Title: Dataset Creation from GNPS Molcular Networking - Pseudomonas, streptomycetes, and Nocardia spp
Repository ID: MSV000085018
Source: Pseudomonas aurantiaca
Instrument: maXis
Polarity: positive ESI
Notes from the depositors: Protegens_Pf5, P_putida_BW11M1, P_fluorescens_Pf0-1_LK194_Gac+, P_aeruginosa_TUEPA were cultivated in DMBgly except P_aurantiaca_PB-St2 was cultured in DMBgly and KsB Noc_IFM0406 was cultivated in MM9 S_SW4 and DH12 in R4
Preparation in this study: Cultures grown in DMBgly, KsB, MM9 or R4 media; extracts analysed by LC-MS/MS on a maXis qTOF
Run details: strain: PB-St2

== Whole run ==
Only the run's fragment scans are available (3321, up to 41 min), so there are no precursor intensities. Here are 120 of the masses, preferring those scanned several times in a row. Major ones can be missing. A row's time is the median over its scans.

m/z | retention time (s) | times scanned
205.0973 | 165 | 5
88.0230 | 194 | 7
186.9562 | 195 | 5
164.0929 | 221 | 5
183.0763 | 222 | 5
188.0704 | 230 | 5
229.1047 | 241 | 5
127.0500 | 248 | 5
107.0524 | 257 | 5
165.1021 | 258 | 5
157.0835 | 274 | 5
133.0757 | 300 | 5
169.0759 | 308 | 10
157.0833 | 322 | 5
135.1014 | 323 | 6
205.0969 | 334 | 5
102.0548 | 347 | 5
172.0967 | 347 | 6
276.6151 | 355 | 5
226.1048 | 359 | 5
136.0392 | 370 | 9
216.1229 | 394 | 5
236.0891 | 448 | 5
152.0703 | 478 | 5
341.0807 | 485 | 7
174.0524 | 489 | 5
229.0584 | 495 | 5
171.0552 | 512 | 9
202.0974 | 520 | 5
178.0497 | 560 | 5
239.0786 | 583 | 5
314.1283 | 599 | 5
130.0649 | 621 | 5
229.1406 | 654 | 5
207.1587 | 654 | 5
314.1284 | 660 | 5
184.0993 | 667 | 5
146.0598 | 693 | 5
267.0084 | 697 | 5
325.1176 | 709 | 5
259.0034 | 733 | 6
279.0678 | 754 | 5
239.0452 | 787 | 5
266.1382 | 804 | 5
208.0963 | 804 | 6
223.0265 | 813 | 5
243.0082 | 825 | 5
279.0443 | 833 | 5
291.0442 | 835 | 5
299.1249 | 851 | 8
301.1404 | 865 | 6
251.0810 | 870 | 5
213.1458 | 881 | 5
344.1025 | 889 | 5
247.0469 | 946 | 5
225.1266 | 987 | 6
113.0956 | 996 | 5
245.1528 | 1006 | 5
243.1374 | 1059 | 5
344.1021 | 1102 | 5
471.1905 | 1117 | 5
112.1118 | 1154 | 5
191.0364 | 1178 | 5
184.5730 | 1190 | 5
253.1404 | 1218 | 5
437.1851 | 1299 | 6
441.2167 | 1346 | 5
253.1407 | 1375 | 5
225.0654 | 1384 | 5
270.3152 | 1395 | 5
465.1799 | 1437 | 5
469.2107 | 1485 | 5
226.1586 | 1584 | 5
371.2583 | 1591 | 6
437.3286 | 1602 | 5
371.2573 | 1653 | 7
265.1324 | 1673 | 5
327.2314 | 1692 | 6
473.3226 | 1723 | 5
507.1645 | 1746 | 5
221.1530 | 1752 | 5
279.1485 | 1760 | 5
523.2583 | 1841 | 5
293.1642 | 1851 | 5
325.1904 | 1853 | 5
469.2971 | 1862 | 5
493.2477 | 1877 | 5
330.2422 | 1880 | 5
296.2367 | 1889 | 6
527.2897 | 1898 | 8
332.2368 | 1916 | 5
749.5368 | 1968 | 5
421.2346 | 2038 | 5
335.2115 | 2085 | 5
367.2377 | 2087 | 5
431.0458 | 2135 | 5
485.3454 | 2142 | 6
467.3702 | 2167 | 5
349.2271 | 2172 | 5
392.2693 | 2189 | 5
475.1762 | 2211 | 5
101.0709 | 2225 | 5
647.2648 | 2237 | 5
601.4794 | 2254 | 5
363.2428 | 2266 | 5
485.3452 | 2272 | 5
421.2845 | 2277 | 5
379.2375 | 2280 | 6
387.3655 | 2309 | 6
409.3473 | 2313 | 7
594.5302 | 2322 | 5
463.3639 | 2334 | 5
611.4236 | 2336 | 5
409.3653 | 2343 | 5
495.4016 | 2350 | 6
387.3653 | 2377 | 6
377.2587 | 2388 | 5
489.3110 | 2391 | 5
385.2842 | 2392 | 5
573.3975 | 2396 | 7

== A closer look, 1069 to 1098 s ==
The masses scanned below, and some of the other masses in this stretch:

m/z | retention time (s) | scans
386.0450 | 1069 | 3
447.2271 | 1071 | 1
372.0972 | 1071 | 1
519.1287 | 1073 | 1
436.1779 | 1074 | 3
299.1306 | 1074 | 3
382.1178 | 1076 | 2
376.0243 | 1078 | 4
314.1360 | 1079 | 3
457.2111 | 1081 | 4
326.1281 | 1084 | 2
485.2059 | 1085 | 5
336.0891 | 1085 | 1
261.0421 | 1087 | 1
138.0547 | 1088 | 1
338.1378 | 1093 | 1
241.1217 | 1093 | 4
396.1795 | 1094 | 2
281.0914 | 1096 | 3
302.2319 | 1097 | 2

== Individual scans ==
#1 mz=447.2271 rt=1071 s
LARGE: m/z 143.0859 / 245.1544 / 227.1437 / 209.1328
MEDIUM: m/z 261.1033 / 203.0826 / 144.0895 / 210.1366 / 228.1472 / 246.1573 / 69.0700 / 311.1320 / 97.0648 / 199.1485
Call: Small ions: 143.0859 C11H11+, 69.0700 C5H9+. Ranked ion formulas (unconfirmed): C27H31N2O4+, score 0.32. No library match.

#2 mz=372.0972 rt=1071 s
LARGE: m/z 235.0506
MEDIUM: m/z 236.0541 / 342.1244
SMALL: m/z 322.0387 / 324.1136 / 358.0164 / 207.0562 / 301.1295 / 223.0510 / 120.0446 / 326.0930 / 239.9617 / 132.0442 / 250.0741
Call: No formula scored well. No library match.

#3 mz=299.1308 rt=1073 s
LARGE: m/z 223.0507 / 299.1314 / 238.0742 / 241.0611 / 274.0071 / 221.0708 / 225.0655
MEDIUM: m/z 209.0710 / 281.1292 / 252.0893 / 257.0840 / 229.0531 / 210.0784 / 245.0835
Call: Losses from the precursor: C3H6 to 257.0840. No formula scored well. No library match.

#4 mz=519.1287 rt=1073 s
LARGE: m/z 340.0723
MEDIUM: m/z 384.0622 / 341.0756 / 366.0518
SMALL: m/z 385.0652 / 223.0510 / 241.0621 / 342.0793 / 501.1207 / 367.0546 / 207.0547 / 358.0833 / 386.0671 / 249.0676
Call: Ranked ion formulas (unconfirmed): C16H27N2O17+, score 0.21. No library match.

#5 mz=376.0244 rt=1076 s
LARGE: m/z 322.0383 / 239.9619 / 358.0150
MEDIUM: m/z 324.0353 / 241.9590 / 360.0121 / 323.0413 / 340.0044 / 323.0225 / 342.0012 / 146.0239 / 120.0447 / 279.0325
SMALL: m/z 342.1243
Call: Ion C17H12Cl2N3O3+, likely [M+H]+ of C17H11Cl2N3O3; structure open. Estimated probability 0.98.
Peak assignments: m/z 120.0447 C7H6NO+; m/z 239.9619 C10H4Cl2NO2+ loss of C7H8N2O; m/z 279.0325 C16H8ClN2O+ loss of CH4ClNO2; m/z 322.0383 C17H9ClN3O2+; m/z 323.0225 C14H11Cl2N3O2+•; m/z 340.0044 C17H8Cl2N3O+ loss of 2 H2O; m/z 358.0150 C17H10Cl2N3O2+ loss of H2O

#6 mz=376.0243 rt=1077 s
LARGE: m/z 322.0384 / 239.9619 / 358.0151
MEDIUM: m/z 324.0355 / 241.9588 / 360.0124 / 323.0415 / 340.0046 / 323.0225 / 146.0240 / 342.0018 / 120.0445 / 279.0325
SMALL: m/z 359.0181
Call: Ion C17H12Cl2N3O3+, likely [M+H]+ of C17H11Cl2N3O3; structure open. Estimated probability 0.98.
Peak assignments: m/z 120.0445 C7H6NO+; m/z 239.9619 C10H4Cl2NO2+ loss of C7H8N2O; m/z 279.0325 C16H8ClN2O+ loss of CH4ClNO2; m/z 322.0384 C17H9ClN3O2+; m/z 323.0225 C14H11Cl2N3O2+•; m/z 340.0046 C17H8Cl2N3O+ loss of 2 H2O; m/z 358.0151 C17H10Cl2N3O2+ loss of H2O

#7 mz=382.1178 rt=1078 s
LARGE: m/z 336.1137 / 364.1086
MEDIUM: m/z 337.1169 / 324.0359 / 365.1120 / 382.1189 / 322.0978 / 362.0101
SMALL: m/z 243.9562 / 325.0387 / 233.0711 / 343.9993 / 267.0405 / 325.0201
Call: Ion C23H16N3O3+, likely [M+H]+ of C23H15N3O3; structure open. Estimated probability 0.97.
Peak assignments: m/z 233.0711 C15H9N2O+ loss of C8H7NO2; m/z 322.0978 C21H12N3O+ loss of C2H4O2; m/z 336.1137 C22H14N3O+ loss of CH2O2; m/z 364.1086 C23H14N3O2+ loss of H2O; m/z 382.1189 C23H16N3O3+ (precursor)

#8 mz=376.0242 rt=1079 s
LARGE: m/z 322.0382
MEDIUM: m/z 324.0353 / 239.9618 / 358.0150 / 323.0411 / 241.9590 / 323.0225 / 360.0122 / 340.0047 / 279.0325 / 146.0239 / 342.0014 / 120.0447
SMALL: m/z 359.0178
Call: Ion C17H12Cl2N3O3+, likely [M+H]+ of C17H11Cl2N3O3; structure open. Estimated probability 0.98.
Peak assignments: m/z 120.0447 C7H6NO+; m/z 239.9618 C10H4Cl2NO2+ loss of C7H8N2O; m/z 279.0325 C16H8ClN2O+ loss of CH4ClNO2; m/z 322.0382 C17H9ClN3O2+; m/z 323.0225 C14H11Cl2N3O2+•; m/z 340.0047 C17H8Cl2N3O+ loss of 2 H2O; m/z 358.0150 C17H10Cl2N3O2+ loss of H2O

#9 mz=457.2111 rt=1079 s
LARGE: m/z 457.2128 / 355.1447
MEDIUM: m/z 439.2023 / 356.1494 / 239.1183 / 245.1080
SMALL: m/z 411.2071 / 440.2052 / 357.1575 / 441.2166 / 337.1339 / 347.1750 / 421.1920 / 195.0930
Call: Tentative composition C28H29N2O4+. Estimated probability 0.65.
Peak assignments: m/z 195.0930 C13H11N2+; m/z 239.1183 C15H15N2O+; m/z 245.1080 C17H13N2+; m/z 337.1339 C23H17N2O+ loss of C5H12O3; m/z 347.1750 C22H23N2O2+ loss of C6H6O2; m/z 355.1447 C23H19N2O2+ loss of C5H10O2; m/z 411.2071 C27H27N2O2+ loss of CH2O2; m/z 421.1920 C28H25N2O2+ loss of 2 H2O; m/z 439.2023 C28H27N2O3+ loss of H2O; m/z 457.2128 C28H29N2O4+ (precursor)

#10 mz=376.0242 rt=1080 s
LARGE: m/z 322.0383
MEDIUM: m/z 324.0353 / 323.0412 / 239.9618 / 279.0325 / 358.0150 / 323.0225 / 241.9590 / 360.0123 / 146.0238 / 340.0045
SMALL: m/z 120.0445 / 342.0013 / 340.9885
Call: Ion C17H12Cl2N3O3+, likely [M+H]+ of C17H11Cl2N3O3; structure open. Estimated probability 0.98.
Peak assignments: m/z 120.0445 C7H6NO+; m/z 239.9618 C10H4Cl2NO2+ loss of C7H8N2O; m/z 279.0325 C16H8ClN2O+ loss of CH4ClNO2; m/z 322.0383 C17H9ClN3O2+; m/z 323.0225 C14H11Cl2N3O2+•; m/z 340.0045 C17H8Cl2N3O+ loss of 2 H2O; m/z 340.9885 C17H7Cl2N2O2+ loss of H2O + NH3; m/z 358.0150 C17H10Cl2N3O2+ loss of H2O

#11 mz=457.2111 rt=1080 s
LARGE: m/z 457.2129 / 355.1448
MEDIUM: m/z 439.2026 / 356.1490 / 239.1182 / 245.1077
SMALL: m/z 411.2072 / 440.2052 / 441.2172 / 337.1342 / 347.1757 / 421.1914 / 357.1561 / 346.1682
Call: Tentative composition C28H29N2O4+. Estimated probability 0.65.
Peak assignments: m/z 239.1182 C15H15N2O+; m/z 245.1077 C17H13N2+; m/z 337.1342 C23H17N2O+ loss of C5H12O3; m/z 347.1757 C22H23N2O2+ loss of C6H6O2; m/z 355.1448 C23H19N2O2+ loss of C5H10O2; m/z 411.2072 C27H27N2O2+ loss of CH2O2; m/z 421.1914 C28H25N2O2+ loss of 2 H2O; m/z 439.2026 C28H27N2O3+ loss of H2O; m/z 457.2129 C28H29N2O4+ (precursor)

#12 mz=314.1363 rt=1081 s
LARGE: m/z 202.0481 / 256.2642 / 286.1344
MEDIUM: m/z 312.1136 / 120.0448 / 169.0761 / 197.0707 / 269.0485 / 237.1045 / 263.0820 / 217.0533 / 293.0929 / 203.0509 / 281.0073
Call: No formula scored well. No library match.

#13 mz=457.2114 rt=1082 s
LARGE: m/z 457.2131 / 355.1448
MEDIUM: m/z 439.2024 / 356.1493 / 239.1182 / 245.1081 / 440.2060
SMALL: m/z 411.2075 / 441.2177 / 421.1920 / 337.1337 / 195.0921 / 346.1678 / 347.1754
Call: Tentative composition C28H29N2O4+. Estimated probability 0.65.
Peak assignments: m/z 195.0921 C13H11N2+; m/z 239.1182 C15H15N2O+; m/z 245.1081 C17H13N2+; m/z 337.1337 C23H17N2O+ loss of C5H12O3; m/z 347.1754 C22H23N2O2+ loss of C6H6O2; m/z 355.1448 C23H19N2O2+ loss of C5H10O2; m/z 411.2075 C27H27N2O2+ loss of CH2O2; m/z 421.1920 C28H25N2O2+ loss of 2 H2O; m/z 439.2024 C28H27N2O3+ loss of H2O; m/z 457.2131 C28H29N2O4+ (precursor)

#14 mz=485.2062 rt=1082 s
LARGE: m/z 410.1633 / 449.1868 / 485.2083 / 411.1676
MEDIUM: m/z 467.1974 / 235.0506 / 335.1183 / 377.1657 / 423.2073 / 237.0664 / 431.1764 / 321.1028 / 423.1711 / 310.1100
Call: Ion C29H29N2O5+, likely [M+H]+ of C29H28N2O5; structure open. Estimated probability 0.77.
Peak assignments: m/z 237.0664 C14H9N2O2+; m/z 321.1028 C22H13N2O+ loss of C7H16O4; m/z 335.1183 C23H15N2O+ loss of C6H14O4; m/z 377.1657 C26H21N2O+ loss of C3H8O4; m/z 410.1633 C26H22N2O3+•; m/z 423.1711 C27H23N2O3+ loss of C2H6O2; m/z 423.2073 C28H27N2O2+ loss of CH2O3; m/z 431.1764 C29H23N2O2+ loss of 3 H2O; m/z 449.1868 C29H25N2O3+ loss of 2 H2O; m/z 467.1974 C29H27N2O4+ loss of H2O; m/z 485.2083 C29H29N2O5+ (precursor)

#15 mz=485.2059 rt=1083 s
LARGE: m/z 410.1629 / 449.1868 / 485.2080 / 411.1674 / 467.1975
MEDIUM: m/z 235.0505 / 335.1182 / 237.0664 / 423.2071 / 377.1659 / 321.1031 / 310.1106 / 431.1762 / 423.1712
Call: Ion C29H29N2O5+, likely [M+H]+ of C29H28N2O5; structure open. Estimated probability 0.77.
Peak assignments: m/z 237.0664 C14H9N2O2+; m/z 310.1106 C21H14N2O+•; m/z 321.1031 C22H13N2O+ loss of C7H16O4; m/z 335.1182 C23H15N2O+ loss of C6H14O4; m/z 377.1659 C26H21N2O+ loss of C3H8O4; m/z 410.1629 C26H22N2O3+•; m/z 423.1712 C27H23N2O3+ loss of C2H6O2; m/z 423.2071 C28H27N2O2+ loss of CH2O3; m/z 431.1762 C29H23N2O2+ loss of 3 H2O; m/z 449.1868 C29H25N2O3+ loss of 2 H2O; m/z 467.1975 C29H27N2O4+ loss of H2O; m/z 485.2080 C29H29N2O5+ (precursor)

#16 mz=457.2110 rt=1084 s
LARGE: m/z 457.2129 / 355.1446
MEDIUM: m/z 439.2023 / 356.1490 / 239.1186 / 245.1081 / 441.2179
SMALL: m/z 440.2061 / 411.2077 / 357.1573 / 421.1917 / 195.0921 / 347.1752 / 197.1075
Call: Tentative composition C28H29N2O4+. Estimated probability 0.65.
Peak assignments: m/z 195.0921 C13H11N2+; m/z 197.1075 C13H13N2+; m/z 239.1186 C15H15N2O+; m/z 245.1081 C17H13N2+; m/z 347.1752 C22H23N2O2+ loss of C6H6O2; m/z 355.1446 C23H19N2O2+ loss of C5H10O2; m/z 411.2077 C27H27N2O2+ loss of CH2O2; m/z 421.1917 C28H25N2O2+ loss of 2 H2O; m/z 439.2023 C28H27N2O3+ loss of H2O; m/z 457.2129 C28H29N2O4+ (precursor)

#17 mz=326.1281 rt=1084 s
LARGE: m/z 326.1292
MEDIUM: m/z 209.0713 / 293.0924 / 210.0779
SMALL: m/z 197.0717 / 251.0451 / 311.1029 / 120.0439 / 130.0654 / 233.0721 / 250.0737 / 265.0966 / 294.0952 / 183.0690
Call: Ion C21H16N3O+, likely [M+H]+ of C21H15N3O; structure open. Estimated probability 0.77.
Peak assignments: m/z 120.0439 C7H6NO+; m/z 130.0654 C9H8N+ loss of C12H8N2O; m/z 197.0717 C12H9N2O+ loss of C9H7N; m/z 209.0713 C13H9N2O+ loss of C8H7N; m/z 210.0779 C13H10N2O+•; m/z 233.0721 C15H9N2O+ loss of C6H7N; m/z 326.1292 C21H16N3O+ (precursor)
Candidates for C21H15N3O [M+H]+, with the chance of each: 4-(1H-indol-3-ylmethyl)-6H-azepino[4,5-b]indol-5-one, O=c1c(Cc2c[nH]c3ccccc23)nccc2c1[nH]c1ccccc12, p=0.31; something else, p=0.69

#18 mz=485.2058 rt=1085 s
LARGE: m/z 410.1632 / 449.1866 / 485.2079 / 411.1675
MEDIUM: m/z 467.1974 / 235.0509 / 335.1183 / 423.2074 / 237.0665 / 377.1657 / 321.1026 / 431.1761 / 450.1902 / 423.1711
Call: Ion C29H29N2O5+, likely [M+H]+ of C29H28N2O5; structure open. Estimated probability 0.77.
Peak assignments: m/z 237.0665 C14H9N2O2+; m/z 321.1026 C22H13N2O+ loss of C7H16O4; m/z 335.1183 C23H15N2O+ loss of C6H14O4; m/z 377.1657 C26H21N2O+ loss of C3H8O4; m/z 410.1632 C26H22N2O3+•; m/z 423.1711 C27H23N2O3+ loss of C2H6O2; m/z 423.2074 C28H27N2O2+ loss of CH2O3; m/z 431.1761 C29H23N2O2+ loss of 3 H2O; m/z 449.1866 C29H25N2O3+ loss of 2 H2O; m/z 467.1974 C29H27N2O4+ loss of H2O; m/z 485.2079 C29H29N2O5+ (precursor)

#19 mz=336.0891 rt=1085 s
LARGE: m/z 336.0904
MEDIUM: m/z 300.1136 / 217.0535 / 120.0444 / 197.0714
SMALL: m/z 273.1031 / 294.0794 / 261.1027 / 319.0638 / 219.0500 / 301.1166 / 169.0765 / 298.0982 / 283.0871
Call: Ion C19H15ClN3O+, likely [M+H]+ of C19H14ClN3O; structure open. Estimated probability 0.84.
Peak assignments: m/z 120.0444 C7H6NO+; m/z 169.0765 C11H9N2+ loss of C8H6ClNO; m/z 197.0714 C12H9N2O+ loss of C7H6ClN; m/z 217.0535 C12H10ClN2+ loss of C7H5NO; m/z 261.1027 C17H13N2O+ loss of C2H2ClN; m/z 273.1031 C18H13N2O+ loss of CH2ClN; m/z 283.0871 C16H14ClN3+•; m/z 294.0794 C17H13ClN3+ loss of C2H2O; m/z 300.1136 C19H14N3O+ loss of HCl; m/z 319.0638 C19H12ClN2O+ loss of NH3; m/z 336.0904 C19H15ClN3O+ (precursor)

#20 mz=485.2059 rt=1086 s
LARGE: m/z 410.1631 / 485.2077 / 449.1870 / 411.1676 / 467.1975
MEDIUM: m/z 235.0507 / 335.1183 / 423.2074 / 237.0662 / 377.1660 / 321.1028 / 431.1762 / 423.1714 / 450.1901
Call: Ion C29H29N2O5+, likely [M+H]+ of C29H28N2O5; structure open. Estimated probability 0.77.
Peak assignments: m/z 237.0662 C14H9N2O2+; m/z 321.1028 C22H13N2O+ loss of C7H16O4; m/z 335.1183 C23H15N2O+ loss of C6H14O4; m/z 377.1660 C26H21N2O+ loss of C3H8O4; m/z 410.1631 C26H22N2O3+•; m/z 423.1714 C27H23N2O3+ loss of C2H6O2; m/z 423.2074 C28H27N2O2+ loss of CH2O3; m/z 431.1762 C29H23N2O2+ loss of 3 H2O; m/z 449.1870 C29H25N2O3+ loss of 2 H2O; m/z 467.1975 C29H27N2O4+ loss of H2O; m/z 485.2077 C29H29N2O5+ (precursor)

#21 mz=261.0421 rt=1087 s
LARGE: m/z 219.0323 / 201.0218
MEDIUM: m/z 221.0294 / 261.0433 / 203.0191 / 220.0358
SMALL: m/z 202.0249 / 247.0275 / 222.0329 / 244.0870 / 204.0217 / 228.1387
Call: Tentative composition C13H10ClN2O2+. Estimated probability 0.52.
Peak assignments: m/z 201.0218 C11H6ClN2+ loss of C2H4O2; m/z 219.0323 C11H8ClN2O+ loss of C2H2O; m/z 261.0433 C13H10ClN2O2+ (precursor)
Candidates for C13H9ClN2O2 [M+H]+, with the chance of each: methyl 1-chloro-9H-pyrido[3,4-b]indole-3-carboxylate, COC(=O)c1cc2c([nH]c3ccccc32)c(Cl)n1, p=0.14; something else, p=0.86

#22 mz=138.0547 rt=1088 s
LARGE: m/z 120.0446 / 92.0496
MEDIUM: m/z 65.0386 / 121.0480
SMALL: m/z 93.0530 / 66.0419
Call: Ion formula C7H8NO2+; adduct and structure open. Estimated probability 1.00.
Peak assignments: m/z 65.0386 C5H5+ loss of C2H3NO2; m/z 92.0496 C6H6N+ loss of CH2O2; m/z 120.0446 C7H6NO+ loss of H2O

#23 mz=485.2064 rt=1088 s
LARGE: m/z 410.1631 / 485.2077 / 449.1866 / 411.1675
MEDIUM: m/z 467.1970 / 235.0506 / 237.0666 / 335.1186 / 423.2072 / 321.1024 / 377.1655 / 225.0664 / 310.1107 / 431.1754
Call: Ion C29H29N2O5+, likely [M+H]+ of C29H28N2O5; structure open. Estimated probability 0.77.
Peak assignments: m/z 225.0664 C13H9N2O2+; m/z 237.0666 C14H9N2O2+; m/z 310.1107 C21H14N2O+•; m/z 321.1024 C22H13N2O+ loss of C7H16O4; m/z 335.1186 C23H15N2O+ loss of C6H14O4; m/z 377.1655 C26H21N2O+ loss of C3H8O4; m/z 410.1631 C26H22N2O3+•; m/z 423.2072 C28H27N2O2+ loss of CH2O3; m/z 431.1754 C29H23N2O2+ loss of 3 H2O; m/z 449.1866 C29H25N2O3+ loss of 2 H2O; m/z 467.1970 C29H27N2O4+ loss of H2O; m/z 485.2077 C29H29N2O5+ (precursor)

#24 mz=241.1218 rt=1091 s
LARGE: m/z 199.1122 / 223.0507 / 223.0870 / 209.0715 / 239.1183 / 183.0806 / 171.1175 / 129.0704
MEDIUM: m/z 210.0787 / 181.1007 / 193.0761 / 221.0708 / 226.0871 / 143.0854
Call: Tentative composition C16H17O2+. The call may need more than this one scan. Some main peaks are unassigned, so the spectrum may be mixed.

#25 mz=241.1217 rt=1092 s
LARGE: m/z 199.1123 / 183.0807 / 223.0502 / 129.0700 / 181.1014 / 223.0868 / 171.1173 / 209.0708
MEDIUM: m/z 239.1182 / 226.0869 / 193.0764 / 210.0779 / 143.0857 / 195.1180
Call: Ion formula C16H17O2+; adduct and structure open. Estimated probability 0.99.
Peak assignments: m/z 129.0700 C10H9+ loss of C6H8O2; m/z 143.0857 C11H11+ loss of C5H6O2; m/z 171.1173 C13H15+ loss of C3H2O2; m/z 181.1014 C14H13+ loss of C2H4O2; m/z 183.0807 C13H11O+ loss of C3H6O; m/z 195.1180 C15H15+ loss of CH2O2; m/z 199.1123 C14H15O+ loss of C2H2O

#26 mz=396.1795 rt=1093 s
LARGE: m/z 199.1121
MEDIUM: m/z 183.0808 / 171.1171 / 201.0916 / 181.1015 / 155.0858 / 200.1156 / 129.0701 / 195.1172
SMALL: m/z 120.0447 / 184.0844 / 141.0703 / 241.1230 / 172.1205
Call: Small ions: 171.1171 C13H15+, 155.0858 C12H11+, 129.0701 C10H9+. Ranked ion formulas (unconfirmed): C15H30N3O7S+, score 0.08. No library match.

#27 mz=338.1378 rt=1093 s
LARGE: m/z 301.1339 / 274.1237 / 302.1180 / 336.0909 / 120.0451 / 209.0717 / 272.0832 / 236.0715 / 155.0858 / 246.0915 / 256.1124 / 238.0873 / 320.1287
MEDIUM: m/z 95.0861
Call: Tentative composition C20H20NO4+. Estimated probability 0.89.
Peak assignments: m/z 95.0861 C7H11+; m/z 120.0451 C7H6NO+; m/z 155.0858 C12H11+ loss of C8H9NO4; m/z 236.0715 C15H10NO2+ loss of C5H10O2; m/z 238.0873 C15H12NO2+ loss of C5H8O2; m/z 246.0915 C17H12NO+ loss of C3H8O3; m/z 256.1124 C19H14N+; m/z 272.0832 C19H12O2+•; m/z 274.1237 C19H16NO+ loss of CH2O2 + H2O; m/z 302.1180 C20H16NO2+ loss of 2 H2O; m/z 320.1287 C20H18NO3+ loss of H2O

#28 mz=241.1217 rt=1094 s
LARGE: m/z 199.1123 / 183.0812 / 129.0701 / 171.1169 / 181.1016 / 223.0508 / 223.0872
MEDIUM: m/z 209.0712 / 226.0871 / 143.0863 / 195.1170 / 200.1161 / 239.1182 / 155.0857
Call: Ion formula C16H17O2+; adduct and structure open. Estimated probability 0.99.
Peak assignments: m/z 129.0701 C10H9+ loss of C6H8O2; m/z 143.0863 C11H11+ loss of C5H6O2; m/z 155.0857 C12H11+ loss of C4H6O2; m/z 171.1169 C13H15+ loss of C3H2O2; m/z 181.1016 C14H13+ loss of C2H4O2; m/z 183.0812 C13H11O+ loss of C3H6O; m/z 195.1170 C15H15+ loss of CH2O2; m/z 199.1123 C14H15O+ loss of C2H2O

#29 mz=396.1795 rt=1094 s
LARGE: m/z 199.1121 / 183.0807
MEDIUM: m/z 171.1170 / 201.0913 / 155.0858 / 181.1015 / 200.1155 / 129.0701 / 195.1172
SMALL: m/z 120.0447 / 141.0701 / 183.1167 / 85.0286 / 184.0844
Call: Small ions: 171.1170 C13H15+, 155.0858 C12H11+, 141.0701 C11H9+, 129.0701 C10H9+, 85.0286 C4H5O2+. Ranked ion formulas (unconfirmed): C15H30N3O7S+, score 0.08. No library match.

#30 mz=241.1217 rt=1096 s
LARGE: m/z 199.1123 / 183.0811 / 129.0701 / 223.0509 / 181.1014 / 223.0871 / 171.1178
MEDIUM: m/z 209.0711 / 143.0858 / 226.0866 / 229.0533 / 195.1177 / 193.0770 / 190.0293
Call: Ion formula C16H17O2+; adduct and structure open. Estimated probability 0.99.
Peak assignments: m/z 129.0701 C10H9+ loss of C6H8O2; m/z 143.0858 C11H11+ loss of C5H6O2; m/z 171.1178 C13H15+ loss of C3H2O2; m/z 181.1014 C14H13+ loss of C2H4O2; m/z 183.0811 C13H11O+ loss of C3H6O; m/z 195.1177 C15H15+ loss of CH2O2; m/z 199.1123 C14H15O+ loss of C2H2O

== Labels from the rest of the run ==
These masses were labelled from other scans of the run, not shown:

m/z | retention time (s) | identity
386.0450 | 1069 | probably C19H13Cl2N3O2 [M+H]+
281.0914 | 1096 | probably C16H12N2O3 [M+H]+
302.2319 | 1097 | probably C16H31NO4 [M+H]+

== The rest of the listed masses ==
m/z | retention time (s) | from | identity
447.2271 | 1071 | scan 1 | not assigned
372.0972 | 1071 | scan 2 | not assigned
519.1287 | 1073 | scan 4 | not assigned
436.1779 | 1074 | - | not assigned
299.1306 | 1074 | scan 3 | not assigned
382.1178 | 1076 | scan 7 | probably C23H15N3O3 [M+H]+
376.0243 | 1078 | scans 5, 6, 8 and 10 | probably C17H11Cl2N3O3 [M+H]+
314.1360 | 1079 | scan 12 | not assigned
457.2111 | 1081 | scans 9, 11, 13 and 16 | tentatively C28H29N2O4+
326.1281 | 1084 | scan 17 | probably C21H15N3O [M+H]+
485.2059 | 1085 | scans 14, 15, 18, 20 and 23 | probably C29H28N2O5 [M+H]+
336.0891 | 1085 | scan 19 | probably C19H14ClN3O [M+H]+
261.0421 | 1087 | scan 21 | tentatively C13H10ClN2O2+
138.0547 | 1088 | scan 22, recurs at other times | C7H8NO2+ (perhaps background, or a peak's tail)
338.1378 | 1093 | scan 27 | tentatively C20H20NO4+
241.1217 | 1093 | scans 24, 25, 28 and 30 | tentatively C16H17O2+ (the spectrum may be mixed)
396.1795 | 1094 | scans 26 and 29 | not assigned